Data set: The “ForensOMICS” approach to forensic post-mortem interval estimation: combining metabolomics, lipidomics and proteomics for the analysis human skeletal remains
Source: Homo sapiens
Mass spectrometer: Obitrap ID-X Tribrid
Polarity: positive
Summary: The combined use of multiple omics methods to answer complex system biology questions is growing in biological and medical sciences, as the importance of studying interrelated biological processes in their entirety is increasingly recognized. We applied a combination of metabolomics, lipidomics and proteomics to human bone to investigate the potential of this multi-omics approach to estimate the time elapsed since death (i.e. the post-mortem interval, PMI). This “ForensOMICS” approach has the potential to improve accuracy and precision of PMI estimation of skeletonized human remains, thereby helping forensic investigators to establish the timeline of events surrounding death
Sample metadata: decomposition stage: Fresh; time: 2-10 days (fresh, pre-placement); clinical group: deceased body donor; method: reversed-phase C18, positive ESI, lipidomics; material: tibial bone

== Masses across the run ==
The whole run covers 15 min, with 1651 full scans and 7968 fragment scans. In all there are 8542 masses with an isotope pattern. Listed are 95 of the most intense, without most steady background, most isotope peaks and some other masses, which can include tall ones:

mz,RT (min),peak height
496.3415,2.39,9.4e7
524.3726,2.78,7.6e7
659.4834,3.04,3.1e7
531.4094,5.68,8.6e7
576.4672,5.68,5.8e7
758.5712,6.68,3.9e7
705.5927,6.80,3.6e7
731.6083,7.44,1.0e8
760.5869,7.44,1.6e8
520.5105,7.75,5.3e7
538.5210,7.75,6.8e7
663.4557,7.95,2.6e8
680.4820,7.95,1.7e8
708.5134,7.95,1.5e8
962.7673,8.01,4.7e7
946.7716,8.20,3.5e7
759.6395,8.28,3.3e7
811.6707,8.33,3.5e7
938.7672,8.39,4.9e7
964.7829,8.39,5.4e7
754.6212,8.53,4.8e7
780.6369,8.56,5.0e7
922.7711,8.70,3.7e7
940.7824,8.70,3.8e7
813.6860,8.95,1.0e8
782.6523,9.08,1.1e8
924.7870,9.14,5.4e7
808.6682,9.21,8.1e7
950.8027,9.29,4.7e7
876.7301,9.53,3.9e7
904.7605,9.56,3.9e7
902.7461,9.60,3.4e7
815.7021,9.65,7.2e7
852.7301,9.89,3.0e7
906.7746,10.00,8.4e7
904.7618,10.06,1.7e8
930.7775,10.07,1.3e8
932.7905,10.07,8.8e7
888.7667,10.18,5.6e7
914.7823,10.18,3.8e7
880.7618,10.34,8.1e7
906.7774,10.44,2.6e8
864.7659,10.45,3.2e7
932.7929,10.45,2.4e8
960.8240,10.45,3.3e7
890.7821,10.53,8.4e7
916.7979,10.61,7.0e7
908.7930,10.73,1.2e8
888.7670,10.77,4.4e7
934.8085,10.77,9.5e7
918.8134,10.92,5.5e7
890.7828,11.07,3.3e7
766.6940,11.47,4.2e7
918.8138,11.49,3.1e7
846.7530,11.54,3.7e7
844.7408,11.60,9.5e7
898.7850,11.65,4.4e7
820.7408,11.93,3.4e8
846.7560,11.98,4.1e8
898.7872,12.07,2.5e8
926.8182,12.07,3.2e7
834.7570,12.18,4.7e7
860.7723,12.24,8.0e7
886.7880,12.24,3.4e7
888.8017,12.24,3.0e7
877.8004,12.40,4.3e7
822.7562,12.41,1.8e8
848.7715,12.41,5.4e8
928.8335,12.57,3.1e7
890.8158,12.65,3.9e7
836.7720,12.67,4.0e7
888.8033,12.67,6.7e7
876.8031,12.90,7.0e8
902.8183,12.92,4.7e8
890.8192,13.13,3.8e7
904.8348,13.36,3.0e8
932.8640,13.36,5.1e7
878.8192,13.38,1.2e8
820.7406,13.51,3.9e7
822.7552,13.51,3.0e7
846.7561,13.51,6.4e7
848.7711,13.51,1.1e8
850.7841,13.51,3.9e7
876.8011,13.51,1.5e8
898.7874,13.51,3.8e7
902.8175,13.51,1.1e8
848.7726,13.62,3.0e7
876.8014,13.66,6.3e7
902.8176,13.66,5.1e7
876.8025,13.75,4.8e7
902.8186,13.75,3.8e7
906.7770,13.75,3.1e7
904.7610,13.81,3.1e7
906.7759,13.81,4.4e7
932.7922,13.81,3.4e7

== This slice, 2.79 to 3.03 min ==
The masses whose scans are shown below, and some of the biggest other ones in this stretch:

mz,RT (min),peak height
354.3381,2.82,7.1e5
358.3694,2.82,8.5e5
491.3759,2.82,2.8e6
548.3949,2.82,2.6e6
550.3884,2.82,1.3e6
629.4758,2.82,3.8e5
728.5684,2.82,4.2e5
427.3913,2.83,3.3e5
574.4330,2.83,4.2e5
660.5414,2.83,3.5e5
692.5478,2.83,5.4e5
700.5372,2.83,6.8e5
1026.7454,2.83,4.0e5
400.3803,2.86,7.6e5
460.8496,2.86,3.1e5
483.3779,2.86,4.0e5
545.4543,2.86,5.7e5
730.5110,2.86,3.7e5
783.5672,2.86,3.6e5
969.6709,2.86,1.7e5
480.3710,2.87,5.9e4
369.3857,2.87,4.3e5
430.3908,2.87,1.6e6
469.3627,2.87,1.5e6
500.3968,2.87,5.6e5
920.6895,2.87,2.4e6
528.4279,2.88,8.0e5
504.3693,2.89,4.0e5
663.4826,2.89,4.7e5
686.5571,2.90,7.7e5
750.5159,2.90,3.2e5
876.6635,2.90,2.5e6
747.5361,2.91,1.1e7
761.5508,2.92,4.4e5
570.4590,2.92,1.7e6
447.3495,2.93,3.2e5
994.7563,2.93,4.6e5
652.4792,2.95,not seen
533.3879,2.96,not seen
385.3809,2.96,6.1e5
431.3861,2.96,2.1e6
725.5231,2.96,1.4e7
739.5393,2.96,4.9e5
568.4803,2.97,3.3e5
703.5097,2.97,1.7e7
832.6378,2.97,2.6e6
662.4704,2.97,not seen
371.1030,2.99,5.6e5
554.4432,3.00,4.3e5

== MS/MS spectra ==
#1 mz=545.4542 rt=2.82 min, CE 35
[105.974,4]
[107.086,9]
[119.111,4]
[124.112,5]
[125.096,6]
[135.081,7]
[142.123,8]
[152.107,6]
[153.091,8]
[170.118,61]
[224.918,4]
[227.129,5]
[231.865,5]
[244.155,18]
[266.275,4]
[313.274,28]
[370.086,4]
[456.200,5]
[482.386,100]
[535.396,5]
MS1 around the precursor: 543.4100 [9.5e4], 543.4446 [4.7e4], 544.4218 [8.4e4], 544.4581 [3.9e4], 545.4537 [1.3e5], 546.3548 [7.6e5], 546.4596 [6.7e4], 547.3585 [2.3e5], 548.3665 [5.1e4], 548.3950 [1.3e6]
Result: Likely formula C30H57NO6 ([M+NH4]+, ion C30H61N2O6+). Class: Glycerolipids.
Annotated peaks: 107.086: C8H11+ | 124.112: C8H14N+ | 125.096: C8H13O+ | 135.081: C9H11O+ | 142.123: C8H16NO+ | 152.107: C9H14NO+ | 153.091: C9H13O2+ | 170.118: C9H16NO2+ | 244.155: C12H22NO4+ | 313.274: C19H37O3+ | 482.386: C28H52NO5+
Ranked candidates for C30H57NO6 [M+NH4]+: CCCCCCCCCCCCCCCCCC(=O)OC(CO)COC(=O)CCCCCCCC(N)=O (in silico) (9%) | CCCCCCCCCCCCCCCCCC(=O)OCC(CO)OC(=O)CCCCCCCC(N)=O (in silico) (6%) | other (85%)

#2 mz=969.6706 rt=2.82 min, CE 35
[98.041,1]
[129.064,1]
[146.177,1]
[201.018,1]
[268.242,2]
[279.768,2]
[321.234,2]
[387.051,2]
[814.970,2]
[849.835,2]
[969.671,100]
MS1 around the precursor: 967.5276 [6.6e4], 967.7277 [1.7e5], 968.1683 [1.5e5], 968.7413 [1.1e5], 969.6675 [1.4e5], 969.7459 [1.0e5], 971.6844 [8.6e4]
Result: Ion formula C48H98NaO17+; adduct and structure open. This ion alone may not settle the call.

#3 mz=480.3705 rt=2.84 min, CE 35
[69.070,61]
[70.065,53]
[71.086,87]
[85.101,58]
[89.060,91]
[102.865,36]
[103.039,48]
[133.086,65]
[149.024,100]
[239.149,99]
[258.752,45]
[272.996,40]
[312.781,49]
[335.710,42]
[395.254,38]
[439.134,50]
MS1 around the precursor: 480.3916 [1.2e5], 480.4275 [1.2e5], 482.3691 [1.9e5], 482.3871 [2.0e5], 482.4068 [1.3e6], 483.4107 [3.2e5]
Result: Ion formula probably C28H50NO5+.
Annotated peaks: 69.070: C5H9+ | 70.065: C4H8N+ | 71.086: C5H11+ | 85.101: C6H13+ | 103.039: C4H7O3+ | 149.024: C8H5O3+

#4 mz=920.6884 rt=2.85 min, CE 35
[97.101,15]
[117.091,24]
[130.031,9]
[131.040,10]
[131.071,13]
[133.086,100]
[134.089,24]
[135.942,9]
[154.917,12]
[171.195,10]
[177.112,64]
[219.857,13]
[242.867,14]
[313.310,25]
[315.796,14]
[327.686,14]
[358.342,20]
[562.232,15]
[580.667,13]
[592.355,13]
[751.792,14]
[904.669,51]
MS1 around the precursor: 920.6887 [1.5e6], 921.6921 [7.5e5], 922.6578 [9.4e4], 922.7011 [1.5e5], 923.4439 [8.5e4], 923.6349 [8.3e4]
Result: [M+NH4]+ of C46H94O16; a weak lead is CCCCCCCCCCCCCCCCOCCOCCOCCOCCOCCOCCOCCOCCOCCOCCOCCOCCOCCOCCOCCO or something close to it. A better scan would help confirm this.
Annotated peaks: 97.101: C7H13+ | 117.091: C6H13O2+ | 131.071: C6H11O3+ | 133.086: C6H13O3+ | 177.112: C8H17O4+ | 313.310: C20H41O2+ | 592.355: C25H54NO14+
Ranked candidates for C46H94O16 [M+NH4]+: CCCCCCCCCCCCCCCCOCCOCCOCCOCCOCCOCCOCCOCCOCCOCCOCCOCCOCCOCCOCCO (30%) | other (70%)

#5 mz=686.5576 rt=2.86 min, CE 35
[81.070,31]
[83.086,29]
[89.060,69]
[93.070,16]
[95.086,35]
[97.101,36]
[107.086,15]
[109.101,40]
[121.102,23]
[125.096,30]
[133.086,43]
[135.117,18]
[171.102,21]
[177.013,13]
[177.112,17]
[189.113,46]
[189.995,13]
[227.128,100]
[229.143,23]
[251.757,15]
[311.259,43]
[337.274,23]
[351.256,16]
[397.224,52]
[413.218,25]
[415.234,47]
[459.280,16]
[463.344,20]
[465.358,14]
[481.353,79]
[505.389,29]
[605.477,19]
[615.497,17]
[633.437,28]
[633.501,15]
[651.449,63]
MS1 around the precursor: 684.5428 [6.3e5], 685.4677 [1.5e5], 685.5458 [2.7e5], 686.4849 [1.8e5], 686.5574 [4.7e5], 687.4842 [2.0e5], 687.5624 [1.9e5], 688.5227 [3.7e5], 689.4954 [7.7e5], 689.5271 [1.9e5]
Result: Ion formula probably C39H76NO8+. This ion alone may not settle the call.
Annotated peaks: 81.070: C6H9+ | 83.086: C6H11+ | 93.070: C7H9+ | 95.086: C7H11+ | 97.101: C7H13+ | 107.086: C8H11+ | 109.101: C8H13+ | 125.096: C8H13O+ | 171.102: C9H15O3+ | 189.113: C9H17O4+ | 227.128: C12H19O4+ | 229.143: C12H21O4+ | 311.259: C19H35O3+ | 337.274: C21H37O3+ | 351.256: C24H33NO+• | 605.477: C37H65O6+ | 615.497: C39H67O5+

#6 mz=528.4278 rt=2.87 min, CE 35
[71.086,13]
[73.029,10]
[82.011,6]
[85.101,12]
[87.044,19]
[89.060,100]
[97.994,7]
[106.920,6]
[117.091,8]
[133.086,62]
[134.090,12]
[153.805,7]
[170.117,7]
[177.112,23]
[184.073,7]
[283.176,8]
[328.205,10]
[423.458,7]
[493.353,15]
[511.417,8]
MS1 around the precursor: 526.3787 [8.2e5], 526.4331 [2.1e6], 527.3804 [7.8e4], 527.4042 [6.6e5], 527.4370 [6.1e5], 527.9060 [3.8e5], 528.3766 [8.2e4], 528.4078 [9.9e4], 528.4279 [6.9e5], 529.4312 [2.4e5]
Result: Ion formula probably C30H58NO6+. This ion alone may not settle the call.
Annotated peaks: 71.086: C5H11+ | 73.029: C3H5O2+ | 85.101: C6H13+ | 87.044: C4H7O2+ | 117.091: C6H13O2+ | 170.117: C9H16NO2+

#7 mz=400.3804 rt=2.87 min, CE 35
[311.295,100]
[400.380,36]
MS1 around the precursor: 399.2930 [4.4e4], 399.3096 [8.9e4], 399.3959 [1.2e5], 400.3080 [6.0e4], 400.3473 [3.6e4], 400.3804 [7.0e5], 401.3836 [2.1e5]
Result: [M]+ of C24H50NO3; a weak lead is 2-hydroxyethyl-dimethyl-(2-octadecanoyloxyethyl)azanium, CCCCCCCCCCCCCCCCCC(=O)OCC[N+](C)(C)CCO or something close to it.
Annotated peaks: 311.295: C20H39O2+ (loss of C4H11NO) | 400.380: C24H50NO3+ (precursor)
Ranked candidates for C24H50NO3 [M]+: 2-hydroxyethyl-dimethyl-(2-octadecanoyloxyethyl)azanium, CCCCCCCCCCCCCCCCCC(=O)OCC[N+](C)(C)CCO (41%) | other (59%)

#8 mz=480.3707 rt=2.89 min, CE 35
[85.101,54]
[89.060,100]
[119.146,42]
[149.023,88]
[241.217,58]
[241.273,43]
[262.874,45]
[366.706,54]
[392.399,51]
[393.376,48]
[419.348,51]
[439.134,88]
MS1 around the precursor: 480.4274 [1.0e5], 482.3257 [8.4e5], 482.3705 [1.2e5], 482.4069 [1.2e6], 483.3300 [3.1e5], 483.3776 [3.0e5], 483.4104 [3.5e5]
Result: Ion formula probably C28H50NO5+. A better scan would help confirm this.

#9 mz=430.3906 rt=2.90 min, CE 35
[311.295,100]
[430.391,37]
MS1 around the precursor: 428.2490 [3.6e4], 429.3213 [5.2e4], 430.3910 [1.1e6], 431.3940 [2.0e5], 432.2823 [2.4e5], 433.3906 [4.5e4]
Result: Ion formula C25H52NO4+; adduct and structure open. Class: Fatty Acyls.
Annotated peaks: 311.295: C20H39O2+ | 430.391: C25H52NO4+ (precursor)

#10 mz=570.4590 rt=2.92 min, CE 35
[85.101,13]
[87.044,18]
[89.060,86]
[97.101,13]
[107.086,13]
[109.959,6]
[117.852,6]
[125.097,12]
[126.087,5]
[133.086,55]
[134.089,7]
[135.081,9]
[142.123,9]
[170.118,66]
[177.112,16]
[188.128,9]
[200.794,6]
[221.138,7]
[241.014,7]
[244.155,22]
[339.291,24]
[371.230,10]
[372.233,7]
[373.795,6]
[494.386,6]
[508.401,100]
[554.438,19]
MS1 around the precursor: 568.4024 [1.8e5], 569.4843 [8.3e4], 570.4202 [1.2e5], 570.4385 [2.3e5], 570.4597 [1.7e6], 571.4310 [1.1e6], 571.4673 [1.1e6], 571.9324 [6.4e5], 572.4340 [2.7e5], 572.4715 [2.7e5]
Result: Ion formula probably C29H64NO9+. This spectrum alone may not be enough to confirm it.
Annotated peaks: 85.101: C6H13+ | 87.044: C4H7O2+ | 89.060: C4H9O2+ | 97.101: C7H13+ | 107.086: C8H11+ | 125.097: C8H13O+ | 133.086: C6H13O3+ | 135.081: C9H11O+ | 170.118: C9H16NO2+ | 177.112: C8H17O4+ | 188.128: C9H18NO3+ | 221.138: C10H21O5+ | 244.155: C12H22NO4+

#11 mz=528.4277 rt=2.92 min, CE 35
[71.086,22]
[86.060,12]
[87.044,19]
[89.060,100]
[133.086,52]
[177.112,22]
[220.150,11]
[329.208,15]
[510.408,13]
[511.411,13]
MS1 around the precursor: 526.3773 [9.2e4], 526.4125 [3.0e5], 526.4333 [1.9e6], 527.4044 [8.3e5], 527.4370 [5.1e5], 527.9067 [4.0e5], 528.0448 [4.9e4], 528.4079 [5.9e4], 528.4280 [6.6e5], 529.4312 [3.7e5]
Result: Tentative formulas, best first: C30H58NO6+, score 0.71. Assuming C30H58NO6+: assigned product ions: 87.044 C4H7O2+, 71.086 C5H11+. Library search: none.

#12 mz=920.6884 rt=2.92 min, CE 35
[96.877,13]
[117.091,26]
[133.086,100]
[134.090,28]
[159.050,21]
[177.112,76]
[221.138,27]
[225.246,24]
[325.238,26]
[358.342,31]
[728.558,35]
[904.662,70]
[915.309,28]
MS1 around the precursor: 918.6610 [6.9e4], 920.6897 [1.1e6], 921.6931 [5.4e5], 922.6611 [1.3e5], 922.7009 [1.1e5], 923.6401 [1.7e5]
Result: Ion formula probably C46H98NO16+.
Annotated peaks: 117.091: C6H13O2+ | 133.086: C6H13O3+ | 177.112: C8H17O4+ | 221.138: C10H21O5+ | 325.238: C19H33O4+

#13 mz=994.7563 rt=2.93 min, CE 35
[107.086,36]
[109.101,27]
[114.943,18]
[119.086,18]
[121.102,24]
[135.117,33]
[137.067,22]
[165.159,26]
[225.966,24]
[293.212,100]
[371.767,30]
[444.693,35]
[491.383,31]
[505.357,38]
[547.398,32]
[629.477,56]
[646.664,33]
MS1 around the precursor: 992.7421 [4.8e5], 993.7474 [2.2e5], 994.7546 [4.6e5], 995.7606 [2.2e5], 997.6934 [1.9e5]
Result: Low-mass fragments fit 119.086 C9H11+, 109.101 C8H13+, 107.086 C8H11+. No confident formula. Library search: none.

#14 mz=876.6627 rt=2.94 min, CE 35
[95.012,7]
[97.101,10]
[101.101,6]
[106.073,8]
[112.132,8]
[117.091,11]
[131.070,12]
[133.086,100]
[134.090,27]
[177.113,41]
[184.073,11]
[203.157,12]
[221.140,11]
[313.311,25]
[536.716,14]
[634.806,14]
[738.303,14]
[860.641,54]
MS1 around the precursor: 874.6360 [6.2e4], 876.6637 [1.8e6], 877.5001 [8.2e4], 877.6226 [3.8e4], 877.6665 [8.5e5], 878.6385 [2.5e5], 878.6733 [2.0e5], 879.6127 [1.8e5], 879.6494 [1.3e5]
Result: [M+NH4]+ of C44H90O15; a weak lead is CCCCCCCCCCCCCCCCOCCOCCOCCOCCOCCOCCOCCOCCOCCOCCOCCOCCOCCOCCO or something close to it.
Annotated peaks: 97.101: C7H13+ | 117.091: C6H13O2+ | 131.070: C6H11O3+ | 133.086: C6H13O3+ | 177.113: C8H17O4+ | 313.311: C20H41O2+

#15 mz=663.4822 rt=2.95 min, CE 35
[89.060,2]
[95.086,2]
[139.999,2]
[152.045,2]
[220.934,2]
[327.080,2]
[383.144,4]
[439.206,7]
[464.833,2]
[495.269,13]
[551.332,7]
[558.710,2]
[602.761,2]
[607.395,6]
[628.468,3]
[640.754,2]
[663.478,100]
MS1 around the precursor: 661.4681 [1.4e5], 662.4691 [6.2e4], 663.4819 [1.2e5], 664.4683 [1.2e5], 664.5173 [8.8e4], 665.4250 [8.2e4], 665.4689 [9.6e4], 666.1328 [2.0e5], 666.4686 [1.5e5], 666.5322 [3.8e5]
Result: Low-mass fragments fit 152.045 C6H6N3O2+, 95.086 C7H11+, 89.060 C4H9O2+. No confident formula. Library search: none.

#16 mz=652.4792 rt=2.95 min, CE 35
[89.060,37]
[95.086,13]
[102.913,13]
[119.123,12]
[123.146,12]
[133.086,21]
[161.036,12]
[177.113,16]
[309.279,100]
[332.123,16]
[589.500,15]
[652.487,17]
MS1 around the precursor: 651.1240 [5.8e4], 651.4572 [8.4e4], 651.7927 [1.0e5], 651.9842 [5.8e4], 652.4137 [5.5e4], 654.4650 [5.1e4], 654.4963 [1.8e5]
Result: Ion formula C37H66NO8+; adduct and structure open. This ion alone may not settle the call.
Annotated peaks: 95.086: C7H11+ | 309.279: C20H37O2+

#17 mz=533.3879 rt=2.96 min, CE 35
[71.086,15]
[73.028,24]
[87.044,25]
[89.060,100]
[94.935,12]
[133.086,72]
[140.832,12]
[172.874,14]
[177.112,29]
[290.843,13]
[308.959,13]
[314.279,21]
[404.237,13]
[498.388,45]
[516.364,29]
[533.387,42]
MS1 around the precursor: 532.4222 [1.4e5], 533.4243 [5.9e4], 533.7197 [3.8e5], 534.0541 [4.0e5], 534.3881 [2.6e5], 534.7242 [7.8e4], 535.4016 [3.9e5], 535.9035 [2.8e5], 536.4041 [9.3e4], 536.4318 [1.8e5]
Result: Low-mass fragments fit 133.086 C6H13O3+, 89.060 C4H9O2+, 87.044 C4H7O2+, 73.028 C3H5O2+, 71.086 C5H11+. No confident formula. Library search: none.

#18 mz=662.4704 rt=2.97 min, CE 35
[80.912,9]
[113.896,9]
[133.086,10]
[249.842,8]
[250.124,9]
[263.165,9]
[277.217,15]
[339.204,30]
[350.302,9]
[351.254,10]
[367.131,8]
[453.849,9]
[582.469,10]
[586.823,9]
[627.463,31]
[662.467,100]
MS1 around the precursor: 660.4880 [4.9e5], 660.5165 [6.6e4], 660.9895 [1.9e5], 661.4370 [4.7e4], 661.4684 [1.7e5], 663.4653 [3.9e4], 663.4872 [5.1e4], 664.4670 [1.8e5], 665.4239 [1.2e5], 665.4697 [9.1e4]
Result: Ion formula probably C42H65NO3P+. This ion alone may not settle the call.

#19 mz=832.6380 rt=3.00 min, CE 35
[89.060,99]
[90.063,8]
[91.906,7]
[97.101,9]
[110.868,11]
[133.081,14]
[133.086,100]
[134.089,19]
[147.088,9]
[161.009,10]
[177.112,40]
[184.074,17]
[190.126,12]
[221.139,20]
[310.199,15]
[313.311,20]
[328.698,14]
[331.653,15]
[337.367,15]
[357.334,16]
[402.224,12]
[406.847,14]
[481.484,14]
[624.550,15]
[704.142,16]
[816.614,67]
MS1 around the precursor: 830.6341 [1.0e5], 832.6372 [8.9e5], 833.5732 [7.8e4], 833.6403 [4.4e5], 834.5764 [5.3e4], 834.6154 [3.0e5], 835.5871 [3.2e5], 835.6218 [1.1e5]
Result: [M+NH4]+ of C42H86O14; a weak lead is CCCCCCCCCCCCCCCCOCCOCCOCCOCCOCCOCCOCCOCCOCCOCCOCCOCCOCCO or something close to it. A better scan would help confirm this.
Annotated peaks: 89.060: C4H9O2+ | 97.101: C7H13+ | 133.086: C6H13O3+ | 161.009: C5H5O6+ | 177.112: C8H17O4+ | 221.139: C10H21O5+ | 313.311: C20H41O2+ | 402.224: C20H34O8+•

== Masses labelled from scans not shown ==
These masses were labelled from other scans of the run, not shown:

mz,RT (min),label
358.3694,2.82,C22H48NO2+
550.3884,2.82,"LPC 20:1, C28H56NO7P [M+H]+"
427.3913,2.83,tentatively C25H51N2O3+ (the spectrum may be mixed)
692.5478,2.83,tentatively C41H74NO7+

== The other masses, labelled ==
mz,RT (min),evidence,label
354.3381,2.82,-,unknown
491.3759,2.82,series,"likely a PEG-type polymer or detergent, one of a series 44.026 Da apart in neutral mass"
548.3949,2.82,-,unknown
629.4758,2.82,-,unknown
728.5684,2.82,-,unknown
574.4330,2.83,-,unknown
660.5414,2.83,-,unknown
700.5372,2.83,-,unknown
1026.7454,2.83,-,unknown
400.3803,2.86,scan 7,"tentatively 2-hydroxyethyl-dimethyl-(2-octadecanoyloxyethyl)azanium or an isomer, C24H50NO3 [M]+, usually a lab contaminant"
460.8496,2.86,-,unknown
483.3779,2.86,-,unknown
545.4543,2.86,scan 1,probably C30H57NO6 [M+NH4]+
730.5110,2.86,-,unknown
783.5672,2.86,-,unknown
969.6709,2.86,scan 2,probably C48H98NaO17+
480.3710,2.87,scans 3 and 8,tentatively C28H50NO5+
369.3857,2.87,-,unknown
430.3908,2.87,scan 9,C25H52NO4+
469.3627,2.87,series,"likely a PEG-type polymer or detergent, one of a series 44.026 Da apart in neutral mass"
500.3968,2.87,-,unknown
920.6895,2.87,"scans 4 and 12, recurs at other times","tentatively CCCCCCCCCCCCCCCCOCCOCCOCCOCCOCCOCCOCCOCCOCCOCCOCCOCCOCCOCCOCCO or an isomer, C46H94O16 [M+NH4]+, usually a lab contaminant (perhaps background, or a peak's tail)"
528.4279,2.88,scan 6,tentatively C30H58NO6+
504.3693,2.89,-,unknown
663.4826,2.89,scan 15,unknown
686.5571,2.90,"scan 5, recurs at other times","tentatively C39H76NO8+ (perhaps background, or a peak's tail)"
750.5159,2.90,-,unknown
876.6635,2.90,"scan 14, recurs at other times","tentatively CCCCCCCCCCCCCCCCOCCOCCOCCOCCOCCOCCOCCOCCOCCOCCOCCOCCOCCOCCO or an isomer, C44H90O15 [M+NH4]+, usually a lab contaminant (perhaps background, or a peak's tail)"
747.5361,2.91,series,"likely a PEG-type polymer or detergent, one of a series 44.026 Da apart in neutral mass"
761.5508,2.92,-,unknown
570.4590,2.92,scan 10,tentatively C29H64NO9+
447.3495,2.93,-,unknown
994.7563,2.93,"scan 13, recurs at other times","unknown (perhaps background, or a peak's tail)"
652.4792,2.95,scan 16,"probably C37H66NO8+ (not in the survey scan, so doubtful)"
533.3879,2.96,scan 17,unknown
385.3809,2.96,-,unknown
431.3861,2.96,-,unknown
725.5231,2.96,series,"likely a PEG-type polymer or detergent, one of a series 44.026 Da apart in neutral mass"
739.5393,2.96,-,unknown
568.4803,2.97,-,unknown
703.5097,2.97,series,"likely a PEG-type polymer or detergent, one of a series 44.026 Da apart in neutral mass"
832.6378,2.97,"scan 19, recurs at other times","tentatively CCCCCCCCCCCCCCCCOCCOCCOCCOCCOCCOCCOCCOCCOCCOCCOCCOCCOCCO or an isomer, C42H86O14 [M+NH4]+, usually a lab contaminant (perhaps background, or a peak's tail)"
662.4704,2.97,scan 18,"tentatively C42H65NO3P+ (not in the survey scan, so doubtful)"
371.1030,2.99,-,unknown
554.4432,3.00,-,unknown